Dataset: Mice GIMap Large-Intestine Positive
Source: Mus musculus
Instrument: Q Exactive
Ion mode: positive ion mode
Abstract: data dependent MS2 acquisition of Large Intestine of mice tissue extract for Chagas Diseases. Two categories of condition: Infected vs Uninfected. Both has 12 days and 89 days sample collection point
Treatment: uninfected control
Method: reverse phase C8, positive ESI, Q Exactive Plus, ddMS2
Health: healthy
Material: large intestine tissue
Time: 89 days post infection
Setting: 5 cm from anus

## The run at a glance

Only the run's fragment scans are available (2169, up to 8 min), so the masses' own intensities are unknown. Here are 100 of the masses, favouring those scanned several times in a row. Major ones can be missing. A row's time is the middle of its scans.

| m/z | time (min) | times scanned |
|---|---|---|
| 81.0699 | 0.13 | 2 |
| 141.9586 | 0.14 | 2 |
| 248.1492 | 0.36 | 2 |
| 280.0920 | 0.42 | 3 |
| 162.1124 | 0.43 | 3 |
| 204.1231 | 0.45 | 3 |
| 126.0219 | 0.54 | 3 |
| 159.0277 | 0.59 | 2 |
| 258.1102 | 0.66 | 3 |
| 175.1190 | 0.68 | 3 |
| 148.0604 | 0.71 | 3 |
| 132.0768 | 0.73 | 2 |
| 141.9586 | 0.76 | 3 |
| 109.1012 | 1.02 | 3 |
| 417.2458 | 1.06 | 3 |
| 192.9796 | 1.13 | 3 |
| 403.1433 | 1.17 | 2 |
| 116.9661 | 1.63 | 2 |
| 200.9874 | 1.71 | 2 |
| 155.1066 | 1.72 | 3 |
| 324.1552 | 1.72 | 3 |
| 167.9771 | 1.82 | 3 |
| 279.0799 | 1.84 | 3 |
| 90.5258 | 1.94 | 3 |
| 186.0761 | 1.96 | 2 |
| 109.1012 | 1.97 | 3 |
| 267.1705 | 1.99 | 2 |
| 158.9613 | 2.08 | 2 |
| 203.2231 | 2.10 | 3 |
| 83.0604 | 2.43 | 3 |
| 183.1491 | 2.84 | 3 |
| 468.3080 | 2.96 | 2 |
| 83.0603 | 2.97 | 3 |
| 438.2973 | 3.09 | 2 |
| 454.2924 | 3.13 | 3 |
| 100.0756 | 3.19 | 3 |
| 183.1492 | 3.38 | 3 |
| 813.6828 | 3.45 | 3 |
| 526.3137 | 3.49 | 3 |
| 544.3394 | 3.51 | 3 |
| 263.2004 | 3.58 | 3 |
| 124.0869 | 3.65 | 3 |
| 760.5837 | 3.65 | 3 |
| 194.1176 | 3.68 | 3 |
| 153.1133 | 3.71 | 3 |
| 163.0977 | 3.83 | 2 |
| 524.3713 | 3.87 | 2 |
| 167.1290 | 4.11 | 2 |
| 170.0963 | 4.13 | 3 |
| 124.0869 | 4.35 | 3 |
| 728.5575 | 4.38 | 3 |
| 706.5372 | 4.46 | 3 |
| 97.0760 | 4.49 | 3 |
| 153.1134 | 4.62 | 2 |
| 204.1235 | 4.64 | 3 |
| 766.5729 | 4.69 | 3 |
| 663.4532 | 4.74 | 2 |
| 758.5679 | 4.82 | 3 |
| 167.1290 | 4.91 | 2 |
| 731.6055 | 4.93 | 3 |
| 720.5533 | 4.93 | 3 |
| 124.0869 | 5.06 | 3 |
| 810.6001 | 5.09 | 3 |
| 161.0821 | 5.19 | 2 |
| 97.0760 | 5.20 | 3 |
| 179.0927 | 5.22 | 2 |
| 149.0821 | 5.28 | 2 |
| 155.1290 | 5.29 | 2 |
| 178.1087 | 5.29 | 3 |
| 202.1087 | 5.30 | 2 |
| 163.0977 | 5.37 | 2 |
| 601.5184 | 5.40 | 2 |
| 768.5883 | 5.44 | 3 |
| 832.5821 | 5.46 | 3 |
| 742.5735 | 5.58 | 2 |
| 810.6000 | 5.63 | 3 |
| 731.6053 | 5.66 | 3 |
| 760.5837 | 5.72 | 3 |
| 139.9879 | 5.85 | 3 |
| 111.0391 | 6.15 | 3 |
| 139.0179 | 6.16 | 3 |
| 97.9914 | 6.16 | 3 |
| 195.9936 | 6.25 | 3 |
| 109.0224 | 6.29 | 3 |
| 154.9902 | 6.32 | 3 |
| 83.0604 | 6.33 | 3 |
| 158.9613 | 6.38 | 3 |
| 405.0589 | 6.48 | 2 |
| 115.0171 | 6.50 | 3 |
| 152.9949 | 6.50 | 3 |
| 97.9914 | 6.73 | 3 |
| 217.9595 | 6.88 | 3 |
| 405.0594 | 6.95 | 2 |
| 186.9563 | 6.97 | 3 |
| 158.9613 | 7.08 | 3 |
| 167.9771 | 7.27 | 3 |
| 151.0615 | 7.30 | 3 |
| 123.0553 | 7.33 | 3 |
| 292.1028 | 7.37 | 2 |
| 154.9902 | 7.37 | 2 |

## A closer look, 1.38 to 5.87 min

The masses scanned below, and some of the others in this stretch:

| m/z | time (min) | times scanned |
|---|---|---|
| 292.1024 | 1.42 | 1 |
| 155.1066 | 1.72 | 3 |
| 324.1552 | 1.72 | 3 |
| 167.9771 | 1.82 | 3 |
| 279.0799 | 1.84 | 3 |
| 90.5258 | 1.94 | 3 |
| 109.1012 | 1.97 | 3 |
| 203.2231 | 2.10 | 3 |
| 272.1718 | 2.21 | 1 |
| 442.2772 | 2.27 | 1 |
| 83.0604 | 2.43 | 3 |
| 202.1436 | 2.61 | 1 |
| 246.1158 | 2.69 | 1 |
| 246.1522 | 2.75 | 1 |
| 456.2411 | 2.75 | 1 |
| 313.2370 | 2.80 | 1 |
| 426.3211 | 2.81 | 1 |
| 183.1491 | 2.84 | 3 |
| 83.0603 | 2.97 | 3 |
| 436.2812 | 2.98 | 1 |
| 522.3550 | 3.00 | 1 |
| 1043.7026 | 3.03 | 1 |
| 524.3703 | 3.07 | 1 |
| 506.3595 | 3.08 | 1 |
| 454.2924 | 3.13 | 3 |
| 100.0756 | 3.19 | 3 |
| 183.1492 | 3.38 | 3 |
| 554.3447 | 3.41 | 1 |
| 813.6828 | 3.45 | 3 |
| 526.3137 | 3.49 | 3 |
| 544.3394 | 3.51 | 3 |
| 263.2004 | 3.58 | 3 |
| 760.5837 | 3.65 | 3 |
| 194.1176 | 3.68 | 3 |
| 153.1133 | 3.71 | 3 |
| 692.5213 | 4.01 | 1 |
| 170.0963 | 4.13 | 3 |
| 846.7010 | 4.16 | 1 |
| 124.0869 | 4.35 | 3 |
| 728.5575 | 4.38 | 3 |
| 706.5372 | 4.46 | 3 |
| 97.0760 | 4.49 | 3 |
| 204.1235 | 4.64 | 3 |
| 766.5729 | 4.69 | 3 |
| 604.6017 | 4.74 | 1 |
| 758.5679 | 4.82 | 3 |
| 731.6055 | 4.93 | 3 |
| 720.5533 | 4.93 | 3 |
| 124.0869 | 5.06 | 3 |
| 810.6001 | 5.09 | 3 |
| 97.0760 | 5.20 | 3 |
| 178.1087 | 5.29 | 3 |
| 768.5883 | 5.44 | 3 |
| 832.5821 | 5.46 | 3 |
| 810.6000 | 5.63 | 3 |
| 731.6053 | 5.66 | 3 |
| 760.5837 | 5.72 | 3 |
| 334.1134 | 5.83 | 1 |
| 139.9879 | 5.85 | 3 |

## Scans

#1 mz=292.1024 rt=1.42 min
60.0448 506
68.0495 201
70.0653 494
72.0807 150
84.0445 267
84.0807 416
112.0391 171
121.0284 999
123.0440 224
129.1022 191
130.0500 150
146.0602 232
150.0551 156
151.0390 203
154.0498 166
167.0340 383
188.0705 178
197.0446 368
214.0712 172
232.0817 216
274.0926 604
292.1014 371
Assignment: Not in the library, but it fragments like Aceneuramic acid (CC(=O)NC(C(O)CC(=O)C(=O)O)C(O)C(O)C(O)CO) offset by -18.0106 = -H2O. (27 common, 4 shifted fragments) That gives C11H18NO8+. The formula is firmer than the structure.
Peak assignments:
  60.0448: C2H6NO+
  68.0495: C4H6N+
  84.0445: C4H6NO+
  112.0391: C5H6NO2+
  121.0284: C7H5O2+
  123.0440: C7H7O2+
  130.0500: C5H8NO3+
  150.0551: C8H8NO2+
  151.0390: C8H7O3+
  154.0498: C7H8NO3+
  167.0340: C8H7O4+
  197.0446: C9H9O5+
  214.0712: C9H12NO5+ (C2H6O3 lost)
  232.0817: C9H14NO6+ (C2H4O2 lost)
  274.0926: C11H16NO7+ (H2O lost)
  292.1014: C11H18NO8+ (precursor)

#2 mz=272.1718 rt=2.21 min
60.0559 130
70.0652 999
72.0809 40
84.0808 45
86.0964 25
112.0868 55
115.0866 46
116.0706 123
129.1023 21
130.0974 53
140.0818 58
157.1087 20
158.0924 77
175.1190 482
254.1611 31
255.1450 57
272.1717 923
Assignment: Likely formula C11H21N5O3 ([M+H]+, ion C11H22N5O3+). Estimated probability 0.97. Likely class: Carboxylic acids and derivatives.
Structure candidates for C11H21N5O3 [M+H]+, most likely first:
  NC(N)=NCCCC(N)C(=O)N1CCCC1C(=O)O 0.40
  Prolylarginine, N=C(N)NCCCC(NC(=O)C1CCCN1)C(=O)O 0.07
  none of these 0.53
Peak assignments:
  70.0652: C4H8N+
  72.0809: C4H10N+
  84.0808: C5H10N+
  112.0868: C5H10N3+
  115.0866: C5H11N2O+
  116.0706: C5H10NO2+
  130.0974: C5H12N3O+
  140.0818: C6H10N3O+
  158.0924: C6H12N3O2+
  175.1190: C6H15N4O2+ (C5H7NO lost)
  255.1450: C11H19N4O3+ (NH3 lost)
  272.1717: C11H22N5O3+ (precursor)

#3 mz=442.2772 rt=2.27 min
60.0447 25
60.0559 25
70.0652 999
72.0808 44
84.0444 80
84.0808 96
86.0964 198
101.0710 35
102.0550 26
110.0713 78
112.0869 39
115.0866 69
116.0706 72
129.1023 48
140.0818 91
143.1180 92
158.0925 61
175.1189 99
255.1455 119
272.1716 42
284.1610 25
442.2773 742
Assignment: Likely formula C19H35N7O5 ([M+H]+, ion C19H36N7O5+). Estimated probability 0.98. Likely class: Polypeptides.
Peak assignments:
  70.0652: C4H8N+
  72.0808: C4H10N+
  84.0444: C4H6NO+
  84.0808: C5H10N+
  86.0964: C5H12N+
  110.0713: C5H8N3+
  115.0866: C5H11N2O+
  116.0706: C5H10NO2+
  129.1023: C6H13N2O+
  140.0818: C6H10N3O+
  143.1180: C7H15N2O+
  158.0925: C6H12N3O2+
  175.1189: C6H15N4O2+
  255.1455: C11H19N4O3+
  272.1716: C11H22N5O3+
  442.2773: C19H36N7O5+ (precursor)

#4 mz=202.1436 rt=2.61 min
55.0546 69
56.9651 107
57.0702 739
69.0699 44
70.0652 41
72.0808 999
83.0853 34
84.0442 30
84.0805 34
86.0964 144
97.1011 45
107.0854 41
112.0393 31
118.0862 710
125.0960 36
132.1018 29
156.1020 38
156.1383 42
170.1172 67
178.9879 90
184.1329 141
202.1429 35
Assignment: Likely formula C10H19NO3 ([M+H]+, ion C10H20NO3+). Estimated probability 0.96. Likely class: Carboxylic acids and derivatives.
Peak assignments:
  55.0546: C4H7+
  57.0702: C4H9+
  69.0699: C5H9+
  70.0652: C4H8N+
  72.0808: C4H10N+
  86.0964: C5H12N+
  97.1011: C7H13+
  107.0854: C8H11+
  118.0862: C5H12NO2+ (C5H8O lost)
  156.1383: C9H18NO+ (CH2O2 lost)
  170.1172: C9H16NO2+ (CH4O lost)
  184.1329: C10H18NO2+ (H2O lost)
  202.1429: C10H20NO3+ (precursor)

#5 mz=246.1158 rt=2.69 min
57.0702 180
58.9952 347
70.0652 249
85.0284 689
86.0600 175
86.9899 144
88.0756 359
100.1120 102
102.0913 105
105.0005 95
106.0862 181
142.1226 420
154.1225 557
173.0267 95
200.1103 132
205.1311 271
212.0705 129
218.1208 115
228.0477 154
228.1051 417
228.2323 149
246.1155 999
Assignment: The ion is C11H20NO3S+. Estimated probability 0.92. Likely class: Carboxylic acids and derivatives.
Structure candidates for C11H21NO4S [M+H-H2O]+, most likely first:
  CCCCCCC(O)C(=O)NC(CS)C(=O)O (in silico) 0.08
  CCCCCC(O)CC(=O)NC(CS)C(=O)O (in silico) 0.03
  none of these 0.89
Peak assignments:
  57.0702: C4H9+
  58.9952: C2H3S+
  70.0652: C4H8N+
  85.0284: C4H5O2+
  86.0600: C4H8NO+
  86.9899: C3H3OS+
  88.0756: C4H10NO+
  100.1120: C6H14N+
  102.0913: C5H12NO+
  105.0005: C3H5O2S+
  106.0862: C4H12NO2+
  142.1226: C8H16NO+
  154.1225: C9H16NO+ (C2H4O2S lost)
  173.0267: C7H9O3S+ (C4H11N lost)
  200.1103: C10H18NOS+ (CH2O2 lost)
  218.1208: C10H20NO2S+ (CO lost)
  228.1051: C11H18NO2S+ (H2O lost)
  246.1155: C11H20NO3S+ (precursor)

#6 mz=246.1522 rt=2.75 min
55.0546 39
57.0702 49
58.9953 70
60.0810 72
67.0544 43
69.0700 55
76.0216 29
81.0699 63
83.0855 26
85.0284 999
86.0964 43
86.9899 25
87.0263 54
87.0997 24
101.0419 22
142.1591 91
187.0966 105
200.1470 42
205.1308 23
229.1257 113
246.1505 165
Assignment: The ion is C12H24NO2S+. Estimated probability 1.00. Likely class: Carboxylic acids and derivatives.
Peak assignments:
  57.0702: C4H9+
  58.9953: C2H3S+
  60.0810: C3H10N+
  67.0544: C5H7+
  69.0700: C5H9+
  81.0699: C6H9+
  85.0284: C4H5O2+
  86.0964: C5H12N+
  87.0263: C4H7S+
  142.1591: C9H20N+
  200.1470: C11H22NS+ (CH2O2 lost)
  229.1257: C12H21O2S+ (NH3 lost)
  246.1505: C12H24NO2S+ (precursor)

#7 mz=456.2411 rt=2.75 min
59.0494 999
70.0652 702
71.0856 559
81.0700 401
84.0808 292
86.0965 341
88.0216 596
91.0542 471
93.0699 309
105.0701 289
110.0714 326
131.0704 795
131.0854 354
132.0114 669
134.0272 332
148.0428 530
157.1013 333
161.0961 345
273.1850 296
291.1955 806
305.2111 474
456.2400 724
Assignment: The ion is C23H38NO6S+. Estimated probability 0.99.
Peak assignments:
  59.0494: C3H7O+
  70.0652: C4H8N+
  71.0856: C5H11+
  81.0700: C6H9+
  84.0808: C5H10N+
  86.0965: C5H12N+
  88.0216: C3H6NS+
  91.0542: C7H7+
  93.0699: C7H9+
  105.0701: C8H9+
  131.0704: C6H11O3+
  131.0854: C10H11+
  132.0114: C4H6NO2S+
  134.0272: C4H8NO2S+
  148.0428: C5H10NO2S+
  157.1013: C12H13+
  161.0961: C11H13O+
  273.1850: C18H25O2+
  291.1955: C18H27O3+
  305.2111: C19H29O3+
  456.2400: C23H38NO6S+ (precursor)

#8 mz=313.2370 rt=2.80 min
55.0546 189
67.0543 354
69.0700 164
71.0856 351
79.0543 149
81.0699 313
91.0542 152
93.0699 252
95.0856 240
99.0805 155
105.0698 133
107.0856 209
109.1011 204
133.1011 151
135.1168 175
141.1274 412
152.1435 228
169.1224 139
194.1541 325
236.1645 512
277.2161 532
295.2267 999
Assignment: The ion is C18H33O4+. Estimated probability 1.00.
Peak assignments:
  55.0546: C4H7+
  67.0543: C5H7+
  69.0700: C5H9+
  71.0856: C5H11+
  79.0543: C6H7+
  81.0699: C6H9+
  91.0542: C7H7+
  93.0699: C7H9+
  95.0856: C7H11+
  99.0805: C6H11O+
  105.0698: C8H9+
  107.0856: C8H11+
  109.1011: C8H13+
  133.1011: C10H13+
  135.1168: C10H15+
  141.1274: C9H17O+
  169.1224: C10H17O2+
  277.2161: C18H29O2+ (2 H2O lost)
  295.2267: C18H31O3+ (H2O lost)

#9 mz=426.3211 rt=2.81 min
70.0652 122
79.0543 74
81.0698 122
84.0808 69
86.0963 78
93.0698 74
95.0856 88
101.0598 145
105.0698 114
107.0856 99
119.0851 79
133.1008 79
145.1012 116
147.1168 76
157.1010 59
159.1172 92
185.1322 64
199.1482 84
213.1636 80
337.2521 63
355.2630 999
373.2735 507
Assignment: The ion is C24H44NO5+. Estimated probability 1.00. Likely class: Steroids and steroid derivatives.
Peak assignments:
  79.0543: C6H7+
  81.0698: C6H9+
  93.0698: C7H9+
  95.0856: C7H11+
  101.0598: C5H9O2+
  105.0698: C8H9+
  107.0856: C8H11+
  119.0851: C9H11+
  133.1008: C10H13+
  145.1012: C11H13+
  147.1168: C11H15+
  157.1010: C12H13+
  159.1172: C12H15+
  185.1322: C14H17+
  199.1482: C15H19+
  213.1636: C16H21+
  337.2521: C24H33O+
  355.2630: C24H35O2+
  373.2735: C24H37O3+ (2 H2O + NH3 lost)

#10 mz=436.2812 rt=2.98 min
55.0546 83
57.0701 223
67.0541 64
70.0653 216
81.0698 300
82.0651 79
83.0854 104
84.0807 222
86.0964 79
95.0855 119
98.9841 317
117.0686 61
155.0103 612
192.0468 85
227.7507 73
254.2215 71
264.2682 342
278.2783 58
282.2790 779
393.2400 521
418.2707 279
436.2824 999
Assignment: Ion formula probably C21H43NO6P+. Estimated probability 0.60.
Peak assignments:
  55.0546: C4H7+
  57.0701: C4H9+
  67.0541: C5H7+
  70.0653: C4H8N+
  81.0698: C6H9+
  82.0651: C5H8N+
  83.0854: C6H11+
  84.0807: C5H10N+
  86.0964: C5H12N+
  95.0855: C7H11+
  98.9841: H4O4P+
  155.0103: C3H8O5P+
  264.2682: C18H34N+
  282.2790: C18H36NO+
  393.2400: C19H38O6P+ (C2H5N lost)
  418.2707: C21H41NO5P+ (H2O lost)
  436.2824: C21H43NO6P+ (precursor)

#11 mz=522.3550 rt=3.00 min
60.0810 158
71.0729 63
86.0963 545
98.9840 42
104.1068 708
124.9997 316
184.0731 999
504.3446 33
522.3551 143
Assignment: Fragments are those of a lysophosphatidylcholine. Mass fits LPC 18:1, C26H52NO7P, as [M+H]+. The chain is known only by its carbons and double bonds.
Peak assignments:
  60.0810: C3H10N+
  86.0963: C5H12N+
  98.9840: H4O4P+
  104.1068: C5H14NO+
  124.9997: C2H6O4P+
  184.0731: C5H15NO4P+
  522.3551: C26H53NO7P+ (precursor)

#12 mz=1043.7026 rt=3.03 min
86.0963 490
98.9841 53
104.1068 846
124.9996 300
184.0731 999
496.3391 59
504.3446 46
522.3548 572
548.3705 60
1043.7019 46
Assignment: Appears at about the same time as scan 11, and together they fit one molecule, C26H52NO7P, as [M+H]+ there and [2M+H]+ here. The ion is then C52H105N2O14P2+.
Peak assignments:
  86.0963: C5H12N+
  98.9841: H4O4P+
  104.1068: C5H14NO+
  124.9996: C2H6O4P+
  184.0731: C5H15NO4P+
  496.3391: C24H51NO7P+
  504.3446: C26H51NO6P+
  1043.7019: C52H105N2O14P2+ (precursor)

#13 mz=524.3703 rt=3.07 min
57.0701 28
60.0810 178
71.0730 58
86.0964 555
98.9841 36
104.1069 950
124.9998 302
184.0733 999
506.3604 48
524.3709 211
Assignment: [M+H]+ of LPC 18:0, C26H54NO7P (rule-based lipid annotation).
Peak assignments:
  60.0810: C3H10N+
  86.0964: C5H12N+
  104.1069: C5H14NO+
  124.9998: C2H6O4P+
  184.0733: C5H15NO4P+
  506.3604: C26H53NO6P+ (H2O lost)
  524.3709: C26H55NO7P+ (precursor)

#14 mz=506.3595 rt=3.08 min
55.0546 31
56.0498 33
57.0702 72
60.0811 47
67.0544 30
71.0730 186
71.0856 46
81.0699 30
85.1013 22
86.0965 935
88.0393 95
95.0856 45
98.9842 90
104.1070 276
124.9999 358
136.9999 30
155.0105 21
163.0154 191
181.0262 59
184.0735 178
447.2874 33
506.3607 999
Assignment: Comes out with scan 13, and together they fit one molecule, C26H54NO7P, as [M+H]+ there and [M+H-H2O]+ here. The ion is then C26H53NO6P+.
Peak assignments:
  57.0702: C4H9+
  60.0811: C3H10N+
  71.0856: C5H11+
  86.0965: C5H12N+
  88.0393: C3H6NO2+
  95.0856: C7H11+
  98.9842: H4O4P+
  104.1070: C5H14NO+
  124.9999: C2H6O4P+
  163.0154: C5H8O4P+
  181.0262: C5H10O5P+
  184.0735: C5H15NO4P+
  506.3607: C26H53NO6P+ (precursor)

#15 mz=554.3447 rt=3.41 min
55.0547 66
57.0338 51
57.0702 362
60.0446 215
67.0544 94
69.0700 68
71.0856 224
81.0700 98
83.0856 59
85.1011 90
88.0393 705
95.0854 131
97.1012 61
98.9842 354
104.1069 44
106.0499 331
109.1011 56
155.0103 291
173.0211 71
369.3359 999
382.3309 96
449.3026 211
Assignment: [M+H]+ of LPS 20:0, C26H52NO9P. Estimated probability 0.95.
Peak assignments:
  55.0547: C4H7+
  57.0338: C3H5O+
  57.0702: C4H9+
  60.0446: C2H6NO+
  67.0544: C5H7+
  69.0700: C5H9+
  71.0856: C5H11+
  81.0700: C6H9+
  83.0856: C6H11+
  85.1011: C6H13+
  88.0393: C3H6NO2+
  95.0854: C7H11+
  97.1012: C7H13+
  98.9842: H4O4P+
  104.1069: C5H14NO+
  106.0499: C3H8NO3+
  109.1011: C8H13+
  155.0103: C3H8O5P+
  173.0211: C3H10O6P+
  369.3359: C23H45O3+
  382.3309: C23H44NO3+
  449.3026: C23H46O6P+

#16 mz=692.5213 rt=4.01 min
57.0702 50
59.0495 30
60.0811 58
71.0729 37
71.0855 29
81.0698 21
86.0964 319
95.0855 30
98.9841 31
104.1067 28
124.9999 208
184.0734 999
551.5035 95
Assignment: The ion is C37H75NO8P+. Estimated probability 1.00. Likely class: Glycerophospholipids.
Peak assignments:
  57.0702: C4H9+
  60.0811: C3H10N+
  86.0964: C5H12N+
  124.9999: C2H6O4P+
  184.0734: C5H15NO4P+
  551.5035: C35H67O4+

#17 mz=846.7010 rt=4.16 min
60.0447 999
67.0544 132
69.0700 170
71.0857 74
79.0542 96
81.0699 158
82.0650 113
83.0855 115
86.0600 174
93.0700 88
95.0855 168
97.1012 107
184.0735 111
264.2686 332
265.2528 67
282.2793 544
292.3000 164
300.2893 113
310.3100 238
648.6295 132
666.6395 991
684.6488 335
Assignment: [M+H]+ of HexCer 42:0;O4, C48H95NO10. Estimated probability 0.94.
Peak assignments:
  60.0447: C2H6NO+
  67.0544: C5H7+
  69.0700: C5H9+
  71.0857: C5H11+
  79.0542: C6H7+
  81.0699: C6H9+
  82.0650: C5H8N+
  83.0855: C6H11+
  86.0600: C4H8NO+
  93.0700: C7H9+
  95.0855: C7H11+
  97.1012: C7H13+
  264.2686: C18H34N+
  265.2528: C18H33O+
  282.2793: C18H36NO+
  292.3000: C20H38N+
  300.2893: C18H38NO2+
  310.3100: C20H40NO+
  648.6295: C42H82NO3+
  666.6395: C42H84NO4+
  684.6488: C42H86NO5+

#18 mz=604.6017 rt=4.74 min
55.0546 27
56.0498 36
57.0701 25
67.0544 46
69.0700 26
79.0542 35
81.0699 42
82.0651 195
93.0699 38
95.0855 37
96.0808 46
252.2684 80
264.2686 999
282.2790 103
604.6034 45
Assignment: Level 3: Cer 18:1;O2/22:0 | C40H79NO3 | [M+H-H2O]+. Double-bond positions are not determined.
Peak assignments:
  67.0544: C5H7+
  81.0699: C6H9+
  82.0651: C5H8N+
  96.0808: C6H10N+
  252.2684: C17H34N+
  264.2686: C18H34N+
  282.2790: C18H36NO+
  604.6034: C40H78NO2+ (precursor)

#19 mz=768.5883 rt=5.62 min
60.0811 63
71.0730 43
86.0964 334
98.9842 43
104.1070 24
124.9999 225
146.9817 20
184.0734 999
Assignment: The ion is C44H83NO7P+. Estimated probability 0.96. Likely class: Glycerophospholipids.
Peak assignments:
  60.0811: C3H10N+
  86.0964: C5H12N+
  98.9842: H4O4P+
  124.9999: C2H6O4P+
  184.0734: C5H15NO4P+

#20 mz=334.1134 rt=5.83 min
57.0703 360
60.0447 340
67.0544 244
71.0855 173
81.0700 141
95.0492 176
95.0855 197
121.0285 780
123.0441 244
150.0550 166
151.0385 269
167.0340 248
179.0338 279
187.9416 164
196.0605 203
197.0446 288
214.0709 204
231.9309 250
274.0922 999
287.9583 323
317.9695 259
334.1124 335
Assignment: The ion is C13H20NO9+. Estimated probability 0.99.
Peak assignments:
  57.0703: C4H9+
  60.0447: C2H6NO+
  67.0544: C5H7+
  71.0855: C5H11+
  81.0700: C6H9+
  95.0492: C6H7O+
  95.0855: C7H11+
  121.0285: C7H5O2+
  123.0441: C7H7O2+
  150.0550: C8H8NO2+
  151.0385: C8H7O3+
  167.0340: C8H7O4+
  179.0338: C9H7O4+
  196.0605: C9H10NO4+
  197.0446: C9H9O5+
  214.0709: C9H12NO5+
  274.0922: C11H16NO7+ (C2H4O2 lost)
  334.1124: C13H20NO9+ (precursor)

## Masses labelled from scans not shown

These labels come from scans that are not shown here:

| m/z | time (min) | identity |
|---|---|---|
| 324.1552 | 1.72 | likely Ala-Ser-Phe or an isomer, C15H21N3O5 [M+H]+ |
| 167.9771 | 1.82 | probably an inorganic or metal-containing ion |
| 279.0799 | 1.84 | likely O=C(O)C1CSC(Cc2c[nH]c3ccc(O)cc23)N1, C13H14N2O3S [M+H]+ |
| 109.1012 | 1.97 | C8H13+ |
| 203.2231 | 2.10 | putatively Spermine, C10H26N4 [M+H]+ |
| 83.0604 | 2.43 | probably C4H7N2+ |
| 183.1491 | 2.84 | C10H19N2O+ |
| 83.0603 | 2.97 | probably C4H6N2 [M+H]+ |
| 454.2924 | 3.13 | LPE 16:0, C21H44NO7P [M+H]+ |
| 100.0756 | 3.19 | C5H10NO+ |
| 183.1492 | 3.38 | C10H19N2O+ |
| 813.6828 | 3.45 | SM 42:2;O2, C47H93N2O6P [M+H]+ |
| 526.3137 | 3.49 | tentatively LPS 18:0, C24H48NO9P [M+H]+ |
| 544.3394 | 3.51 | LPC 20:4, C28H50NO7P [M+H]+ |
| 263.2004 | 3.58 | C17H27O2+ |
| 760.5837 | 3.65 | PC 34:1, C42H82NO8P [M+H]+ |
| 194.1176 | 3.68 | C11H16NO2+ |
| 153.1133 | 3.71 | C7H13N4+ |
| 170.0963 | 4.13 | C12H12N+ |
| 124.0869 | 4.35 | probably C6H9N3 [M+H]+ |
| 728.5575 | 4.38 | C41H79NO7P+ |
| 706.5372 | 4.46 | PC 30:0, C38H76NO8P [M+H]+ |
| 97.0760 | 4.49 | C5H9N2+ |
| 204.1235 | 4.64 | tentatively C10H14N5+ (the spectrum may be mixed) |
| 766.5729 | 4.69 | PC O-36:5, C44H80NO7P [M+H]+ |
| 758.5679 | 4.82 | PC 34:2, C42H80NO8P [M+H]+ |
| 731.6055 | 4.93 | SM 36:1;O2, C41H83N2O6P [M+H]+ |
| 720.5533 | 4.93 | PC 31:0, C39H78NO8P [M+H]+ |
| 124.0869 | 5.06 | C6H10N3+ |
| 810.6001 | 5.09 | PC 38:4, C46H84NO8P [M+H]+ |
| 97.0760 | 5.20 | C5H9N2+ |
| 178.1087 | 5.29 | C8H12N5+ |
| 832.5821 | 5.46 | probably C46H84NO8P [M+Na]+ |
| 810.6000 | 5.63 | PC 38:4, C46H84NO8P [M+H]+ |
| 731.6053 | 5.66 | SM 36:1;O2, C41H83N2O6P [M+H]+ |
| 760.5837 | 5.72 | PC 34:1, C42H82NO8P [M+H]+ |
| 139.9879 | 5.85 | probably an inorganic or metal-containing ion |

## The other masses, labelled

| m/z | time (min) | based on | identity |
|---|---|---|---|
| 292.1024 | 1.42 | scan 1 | C11H18NO8+ |
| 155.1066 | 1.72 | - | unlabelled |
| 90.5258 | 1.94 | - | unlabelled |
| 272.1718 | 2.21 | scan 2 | probably C11H21N5O3 [M+H]+ |
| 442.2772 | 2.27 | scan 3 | probably C19H35N7O5 [M+H]+ |
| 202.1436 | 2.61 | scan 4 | probably C10H19NO3 [M+H]+ |
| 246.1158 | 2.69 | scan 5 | C11H20NO3S+ |
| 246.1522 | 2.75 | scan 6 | C12H24NO2S+ |
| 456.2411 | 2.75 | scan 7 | C23H38NO6S+ |
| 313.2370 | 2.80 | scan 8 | C18H33O4+ |
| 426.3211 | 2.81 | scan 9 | C24H44NO5+ |
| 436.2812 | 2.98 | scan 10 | tentatively C21H43NO6P+ |
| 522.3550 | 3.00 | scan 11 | LPC 18:1, C26H52NO7P [M+H]+ |
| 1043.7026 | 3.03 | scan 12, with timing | probably [2M+H]+ of the molecule that gives 522.3550 (LPC 18:1) |
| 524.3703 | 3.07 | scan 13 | LPC 18:0, C26H54NO7P [M+H]+ |
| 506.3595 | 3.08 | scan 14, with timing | probably [M+H-H2O]+ of the molecule that gives 524.3703 (LPC 18:0) |
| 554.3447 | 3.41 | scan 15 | LPS 20:0, C26H52NO9P [M+H]+ |
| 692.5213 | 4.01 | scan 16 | C37H75NO8P+ |
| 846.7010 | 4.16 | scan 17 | HexCer 42:0;O4, C48H95NO10 [M+H]+ |
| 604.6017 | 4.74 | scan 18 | Cer 18:1;O2/22:0, C40H79NO3 [M+H-H2O]+ |
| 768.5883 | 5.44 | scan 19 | C44H83NO7P+ |
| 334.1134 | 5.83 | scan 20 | C13H20NO9+ |

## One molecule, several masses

- At 3.00 min, 2 masses probably come from one molecule, LPC 18:1 (C26H52NO7P): 522.3550 [M+H]+ and 1043.7026 [2M+H]+.
- At 3.07 min, 2 masses probably come from one molecule, LPC 18:0 (C26H54NO7P): 524.3703 [M+H]+ and 506.3595 [M+H-H2O]+.